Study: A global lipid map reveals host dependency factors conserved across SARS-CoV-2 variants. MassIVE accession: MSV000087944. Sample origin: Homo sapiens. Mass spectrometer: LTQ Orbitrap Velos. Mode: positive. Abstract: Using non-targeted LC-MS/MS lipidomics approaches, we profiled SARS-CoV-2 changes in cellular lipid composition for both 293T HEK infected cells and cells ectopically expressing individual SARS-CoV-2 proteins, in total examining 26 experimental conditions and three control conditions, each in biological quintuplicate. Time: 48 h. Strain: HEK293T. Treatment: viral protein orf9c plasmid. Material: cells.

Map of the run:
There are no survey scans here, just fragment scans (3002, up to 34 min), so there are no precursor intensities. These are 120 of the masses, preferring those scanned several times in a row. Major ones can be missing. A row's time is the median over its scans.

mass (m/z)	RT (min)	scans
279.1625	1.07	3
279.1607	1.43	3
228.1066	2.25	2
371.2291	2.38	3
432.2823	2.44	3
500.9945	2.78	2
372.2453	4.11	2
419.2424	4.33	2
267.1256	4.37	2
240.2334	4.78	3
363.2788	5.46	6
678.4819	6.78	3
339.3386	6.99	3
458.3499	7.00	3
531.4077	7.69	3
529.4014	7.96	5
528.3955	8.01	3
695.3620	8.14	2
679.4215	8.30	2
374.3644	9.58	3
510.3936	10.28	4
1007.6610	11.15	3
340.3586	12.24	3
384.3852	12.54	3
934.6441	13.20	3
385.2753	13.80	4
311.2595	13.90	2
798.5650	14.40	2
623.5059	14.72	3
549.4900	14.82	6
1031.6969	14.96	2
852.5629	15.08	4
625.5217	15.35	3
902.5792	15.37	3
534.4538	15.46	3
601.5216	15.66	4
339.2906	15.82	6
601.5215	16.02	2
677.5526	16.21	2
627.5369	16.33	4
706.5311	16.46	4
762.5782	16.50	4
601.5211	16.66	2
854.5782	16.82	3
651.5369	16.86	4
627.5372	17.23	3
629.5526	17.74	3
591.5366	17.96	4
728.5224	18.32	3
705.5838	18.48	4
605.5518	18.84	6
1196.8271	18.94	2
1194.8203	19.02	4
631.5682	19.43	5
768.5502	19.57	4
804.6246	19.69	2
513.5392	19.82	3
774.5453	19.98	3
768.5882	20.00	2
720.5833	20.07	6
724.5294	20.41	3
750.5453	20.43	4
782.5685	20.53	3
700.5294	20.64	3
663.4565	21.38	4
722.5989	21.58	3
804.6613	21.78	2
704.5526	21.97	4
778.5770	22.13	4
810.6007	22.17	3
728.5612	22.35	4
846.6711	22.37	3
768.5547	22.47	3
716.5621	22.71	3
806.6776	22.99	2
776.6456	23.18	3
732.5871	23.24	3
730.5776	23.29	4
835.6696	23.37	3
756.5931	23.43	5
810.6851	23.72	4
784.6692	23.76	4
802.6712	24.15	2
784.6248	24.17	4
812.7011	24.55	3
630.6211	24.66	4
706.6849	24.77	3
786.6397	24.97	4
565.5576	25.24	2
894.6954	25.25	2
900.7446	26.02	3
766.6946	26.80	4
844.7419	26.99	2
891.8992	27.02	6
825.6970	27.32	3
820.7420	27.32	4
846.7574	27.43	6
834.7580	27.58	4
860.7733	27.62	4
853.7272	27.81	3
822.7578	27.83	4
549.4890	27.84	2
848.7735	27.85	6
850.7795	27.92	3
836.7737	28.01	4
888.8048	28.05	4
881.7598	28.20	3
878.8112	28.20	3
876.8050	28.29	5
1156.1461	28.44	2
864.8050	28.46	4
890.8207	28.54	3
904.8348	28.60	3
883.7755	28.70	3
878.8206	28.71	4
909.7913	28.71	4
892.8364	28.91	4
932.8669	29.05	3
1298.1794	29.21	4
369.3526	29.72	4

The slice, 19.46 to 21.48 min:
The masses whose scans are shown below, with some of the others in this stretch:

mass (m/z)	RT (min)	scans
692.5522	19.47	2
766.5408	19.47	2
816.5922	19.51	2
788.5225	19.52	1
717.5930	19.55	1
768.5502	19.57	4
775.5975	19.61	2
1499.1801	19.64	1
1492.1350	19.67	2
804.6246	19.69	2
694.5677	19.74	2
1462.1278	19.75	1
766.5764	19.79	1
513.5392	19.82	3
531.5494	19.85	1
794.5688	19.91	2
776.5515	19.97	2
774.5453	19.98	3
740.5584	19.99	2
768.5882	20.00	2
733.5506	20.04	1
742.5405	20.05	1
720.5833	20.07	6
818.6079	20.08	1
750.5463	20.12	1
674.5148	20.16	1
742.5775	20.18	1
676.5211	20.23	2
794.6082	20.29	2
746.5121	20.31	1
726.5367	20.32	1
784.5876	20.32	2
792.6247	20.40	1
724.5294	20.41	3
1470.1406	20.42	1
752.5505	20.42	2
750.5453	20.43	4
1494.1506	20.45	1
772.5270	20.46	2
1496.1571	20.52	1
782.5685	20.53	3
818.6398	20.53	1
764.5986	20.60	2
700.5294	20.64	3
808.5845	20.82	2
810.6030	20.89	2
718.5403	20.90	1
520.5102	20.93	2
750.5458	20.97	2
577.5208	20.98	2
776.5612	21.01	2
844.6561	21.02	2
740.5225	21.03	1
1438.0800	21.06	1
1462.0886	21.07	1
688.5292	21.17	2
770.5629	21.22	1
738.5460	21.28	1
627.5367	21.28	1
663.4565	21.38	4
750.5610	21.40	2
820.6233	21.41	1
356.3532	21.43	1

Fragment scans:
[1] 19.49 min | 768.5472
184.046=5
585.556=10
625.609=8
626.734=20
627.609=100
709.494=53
Ion formula C43H77NO8P+; adduct and structure open. What was isolated is the M+2 isotope of that ion.

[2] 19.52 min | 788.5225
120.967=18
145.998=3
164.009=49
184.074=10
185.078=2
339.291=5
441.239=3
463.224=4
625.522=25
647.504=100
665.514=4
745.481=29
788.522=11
Ion formula probably C43H76NNaO8P+.
Fragment ions: m/z 164.009 C2H8NNaO4P+; m/z 339.291 C21H39O3+; m/z 463.224 C23H37NaO6P+; m/z 745.481 C41H71NaO8P+; m/z 788.522 precursor

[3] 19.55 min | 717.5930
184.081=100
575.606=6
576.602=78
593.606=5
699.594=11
Ion formula probably C40H82N2O6P+. A better scan would help confirm this.

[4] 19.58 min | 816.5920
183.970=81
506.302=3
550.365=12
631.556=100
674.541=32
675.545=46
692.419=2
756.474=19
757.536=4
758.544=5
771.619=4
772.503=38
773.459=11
Ion formula probably C48H83NO7P+. A better scan would help confirm this.

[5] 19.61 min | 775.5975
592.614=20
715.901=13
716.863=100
Ion formula probably C42H84N2O8P+. Much of the strong signal is not assigned to this ion.

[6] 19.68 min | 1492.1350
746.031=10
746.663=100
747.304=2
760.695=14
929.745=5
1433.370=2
Ion formula probably C82H161N2O16P2+. Another ion of the same compound would help confirm this. Much of the strong signal is not assigned to this ion.

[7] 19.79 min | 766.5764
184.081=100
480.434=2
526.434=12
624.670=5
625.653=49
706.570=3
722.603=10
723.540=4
Ion formula probably C44H81NO7P+. A better scan would help confirm this.

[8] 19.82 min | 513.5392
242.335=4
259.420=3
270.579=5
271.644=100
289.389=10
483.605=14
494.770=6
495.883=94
Reads as inorganic or metal-containing ion. A better scan would help confirm this.

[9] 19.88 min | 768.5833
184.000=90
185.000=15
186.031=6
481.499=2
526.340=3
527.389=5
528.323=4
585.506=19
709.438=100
Ion formula probably C44H81NO7P+. What was isolated is the M+2 isotope of that ion.

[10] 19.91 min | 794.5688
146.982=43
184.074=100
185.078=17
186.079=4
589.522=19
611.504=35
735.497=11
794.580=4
Ion formula probably C43H82NNaO8P+. Class: Glycerophospholipids.
Fragment ions: m/z 146.982 C2H5NaO4P+; m/z 589.522 C38H69O4+; m/z 735.497 C40H73NaO8P+

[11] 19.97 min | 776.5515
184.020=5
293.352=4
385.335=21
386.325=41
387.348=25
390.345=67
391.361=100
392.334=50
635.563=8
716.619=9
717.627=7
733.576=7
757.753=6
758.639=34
Ion formula probably C45H77NO7P+. What was isolated is the M+2 isotope of that ion.

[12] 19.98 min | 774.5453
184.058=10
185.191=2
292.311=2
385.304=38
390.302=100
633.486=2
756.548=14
A weak lead: PE 40:6, C45H78NO8P, [M+H-H2O]+. A better scan would help confirm this.
Fragment ions: m/z 390.302 C24H40NO3+

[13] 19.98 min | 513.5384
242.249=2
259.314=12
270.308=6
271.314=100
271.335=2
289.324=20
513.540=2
Reads as inorganic or metal-containing ion. A better scan would help confirm this.

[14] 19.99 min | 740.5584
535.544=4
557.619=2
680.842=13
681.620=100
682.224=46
Ion formula probably C40H80NNaO7P+. A better scan would help confirm this. Much of the strong signal is not assigned to this ion.

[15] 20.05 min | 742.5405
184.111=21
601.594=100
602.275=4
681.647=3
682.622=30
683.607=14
Ion formula probably C41H77NO8P+. A better scan would help confirm this. Much of the strong signal is not assigned to this ion.

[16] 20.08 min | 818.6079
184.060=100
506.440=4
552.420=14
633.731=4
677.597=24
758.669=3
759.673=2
Ion formula probably C48H85NO7P+. A better scan would help confirm this.

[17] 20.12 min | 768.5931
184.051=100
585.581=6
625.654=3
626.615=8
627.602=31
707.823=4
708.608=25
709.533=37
Ion formula probably C44H83NO7P+. A better scan would help confirm this.

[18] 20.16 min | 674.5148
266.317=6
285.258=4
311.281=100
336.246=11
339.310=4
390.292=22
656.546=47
Ion formula probably C37H73NO7P+. A better scan would help confirm this.

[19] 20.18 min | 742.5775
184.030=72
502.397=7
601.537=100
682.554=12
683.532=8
Ion C42H81NO7P+, likely [M+H]+ of C42H80NO7P; structure open. A better scan would help confirm this.
Fragment ions: m/z 184.030 C8H9O3P+•; m/z 682.554 C40H77NO5P+

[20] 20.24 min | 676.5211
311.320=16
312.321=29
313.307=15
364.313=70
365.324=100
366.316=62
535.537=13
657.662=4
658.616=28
Ion formula probably C37H73NO7P+. What was isolated is the M+2 isotope of that ion.

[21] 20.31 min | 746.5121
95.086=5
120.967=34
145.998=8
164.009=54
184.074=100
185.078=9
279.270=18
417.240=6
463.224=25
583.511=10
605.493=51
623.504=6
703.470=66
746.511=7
Ion formula probably C41H74NNaO7P+.
Fragment ions: m/z 95.086 C7H11+; m/z 145.998 C2H6NNaO3P+; m/z 164.009 C2H8NNaO4P+; m/z 279.270 C19H35O+; m/z 417.240 C19H39NaO6P+; m/z 463.224 C23H37NaO6P+; m/z 583.511 C39H67O3+; m/z 703.470 C39H69NaO7P+; m/z 746.511 precursor

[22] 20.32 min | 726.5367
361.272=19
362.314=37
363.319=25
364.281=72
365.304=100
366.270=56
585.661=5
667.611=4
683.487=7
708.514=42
Ion formula C41H75NO7P+; adduct and structure open. What was isolated is the M+2 isotope of that ion.

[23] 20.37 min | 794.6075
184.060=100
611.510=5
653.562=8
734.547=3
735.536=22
Ion formula probably C46H85NO7P+. A better scan would help confirm this.

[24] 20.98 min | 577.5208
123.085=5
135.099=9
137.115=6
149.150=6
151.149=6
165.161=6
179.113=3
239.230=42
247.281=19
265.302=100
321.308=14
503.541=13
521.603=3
Ion formula probably C37H69O4+. A better scan would help confirm this. Much of the strong signal is not assigned to this ion.

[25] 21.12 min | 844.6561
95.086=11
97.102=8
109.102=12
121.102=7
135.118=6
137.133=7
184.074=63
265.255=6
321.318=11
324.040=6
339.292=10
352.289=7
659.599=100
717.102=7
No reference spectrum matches. No formula scored well. By mass alone: 137.133 C10H17+, 135.118 C10H15+, 121.102 C9H13+, 109.102 C8H13+, 97.102 C7H13+, 95.086 C7H11+.

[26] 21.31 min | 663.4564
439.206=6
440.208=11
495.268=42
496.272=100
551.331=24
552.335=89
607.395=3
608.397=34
[M+H]+ of C42H63O4P, probably Tris(2,4-di-tert-butylphenyl)phosphate, CC(C)(C)c1ccc(OP(=O)(Oc2ccc(C(C)(C)C)cc2C(C)(C)C)Oc2ccc(C(C)(C)C)cc2C(C)(C)C)c(C(C)(C)C)c1.

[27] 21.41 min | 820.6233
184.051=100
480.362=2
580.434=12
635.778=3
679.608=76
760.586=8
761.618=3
Ion formula probably C48H87NO7P+.
Fragment ions: m/z 580.434 C30H63NO7P+

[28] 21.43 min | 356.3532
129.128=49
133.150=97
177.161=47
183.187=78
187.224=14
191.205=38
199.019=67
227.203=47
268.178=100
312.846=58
Ion formula C22H46NO2+; adduct and structure open. Much of the strong signal is not assigned to this ion.

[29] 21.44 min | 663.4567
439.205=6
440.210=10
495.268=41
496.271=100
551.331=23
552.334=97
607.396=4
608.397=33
[M+H]+ of C42H63O4P, probably Tris(2,4-di-tert-butylphenyl)phosphate, CC(C)(C)c1ccc(OP(=O)(Oc2ccc(C(C)(C)C)cc2C(C)(C)C)Oc2ccc(C(C)(C)C)cc2C(C)(C)C)c(C(C)(C)C)c1.

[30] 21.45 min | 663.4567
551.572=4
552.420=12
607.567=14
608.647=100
Ion formula C42H64O4P+; adduct and structure open. A better scan would help confirm this. Much of the strong signal is not assigned to this ion.

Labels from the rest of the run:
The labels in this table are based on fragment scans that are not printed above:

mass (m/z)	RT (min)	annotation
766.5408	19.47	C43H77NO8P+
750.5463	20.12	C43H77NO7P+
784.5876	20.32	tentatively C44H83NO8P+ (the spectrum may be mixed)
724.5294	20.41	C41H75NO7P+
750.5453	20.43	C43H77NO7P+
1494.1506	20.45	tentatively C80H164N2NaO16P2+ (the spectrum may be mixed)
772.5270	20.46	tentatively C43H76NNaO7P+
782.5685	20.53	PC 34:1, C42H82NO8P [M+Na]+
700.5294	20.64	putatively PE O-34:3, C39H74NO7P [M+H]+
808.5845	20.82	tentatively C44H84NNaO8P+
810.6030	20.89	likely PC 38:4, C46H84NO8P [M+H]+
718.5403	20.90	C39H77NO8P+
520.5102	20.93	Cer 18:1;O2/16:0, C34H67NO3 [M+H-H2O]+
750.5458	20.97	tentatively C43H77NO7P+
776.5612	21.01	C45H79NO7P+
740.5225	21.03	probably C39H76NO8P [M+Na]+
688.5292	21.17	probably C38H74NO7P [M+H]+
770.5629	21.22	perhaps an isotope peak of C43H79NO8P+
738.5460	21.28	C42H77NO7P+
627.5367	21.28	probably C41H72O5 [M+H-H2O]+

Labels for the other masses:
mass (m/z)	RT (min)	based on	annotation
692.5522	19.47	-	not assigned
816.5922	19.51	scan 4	tentatively C48H83NO7P+
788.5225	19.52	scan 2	tentatively C43H76NNaO8P+
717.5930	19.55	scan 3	tentatively C40H82N2O6P+
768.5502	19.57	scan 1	perhaps an isotope peak of C43H77NO8P+
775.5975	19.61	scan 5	tentatively C42H84N2O8P+ (the spectrum may be mixed)
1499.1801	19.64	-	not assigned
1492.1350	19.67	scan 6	tentatively C82H161N2O16P2+ (the spectrum may be mixed)
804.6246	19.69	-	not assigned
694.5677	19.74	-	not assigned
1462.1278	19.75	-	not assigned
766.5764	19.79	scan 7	tentatively C44H81NO7P+
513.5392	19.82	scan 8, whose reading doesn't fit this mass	not assigned
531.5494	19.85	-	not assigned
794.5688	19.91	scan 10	tentatively C43H82NNaO8P+
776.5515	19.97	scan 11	perhaps an isotope peak of C45H77NO7P+
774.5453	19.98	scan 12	tentatively PE 40:6, C45H78NO8P [M+H-H2O]+
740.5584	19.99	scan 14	tentatively C40H80NNaO7P+ (the spectrum may be mixed)
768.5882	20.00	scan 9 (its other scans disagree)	perhaps an isotope peak of C44H81NO7P+
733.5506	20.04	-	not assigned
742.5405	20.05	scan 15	tentatively C41H77NO8P+ (the spectrum may be mixed)
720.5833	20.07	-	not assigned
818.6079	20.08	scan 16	tentatively C48H85NO7P+
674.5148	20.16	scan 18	tentatively C37H73NO7P+
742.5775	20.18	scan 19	probably C42H80NO7P [M+H]+
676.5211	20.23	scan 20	perhaps an isotope peak of C37H73NO7P+
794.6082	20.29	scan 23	tentatively C46H85NO7P+
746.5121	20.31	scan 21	tentatively C41H74NNaO7P+
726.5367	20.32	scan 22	perhaps an isotope peak of C41H75NO7P+
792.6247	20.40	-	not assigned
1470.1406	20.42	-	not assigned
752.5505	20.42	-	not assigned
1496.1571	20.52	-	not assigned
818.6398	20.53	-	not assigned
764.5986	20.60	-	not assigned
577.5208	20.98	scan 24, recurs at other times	tentatively C37H69O4+ (the spectrum may be mixed) (perhaps background, or a peak's tail)
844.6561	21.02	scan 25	not assigned
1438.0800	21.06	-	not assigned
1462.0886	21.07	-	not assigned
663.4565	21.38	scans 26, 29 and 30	likely Tris(2,4-di-tert-butylphenyl)phosphate, C42H63O4P [M+H]+, usually a lab contaminant
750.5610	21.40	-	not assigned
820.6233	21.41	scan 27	tentatively C48H87NO7P+
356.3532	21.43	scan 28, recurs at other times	probably C22H46NO2+ (the spectrum may be mixed) (perhaps background, or a peak's tail)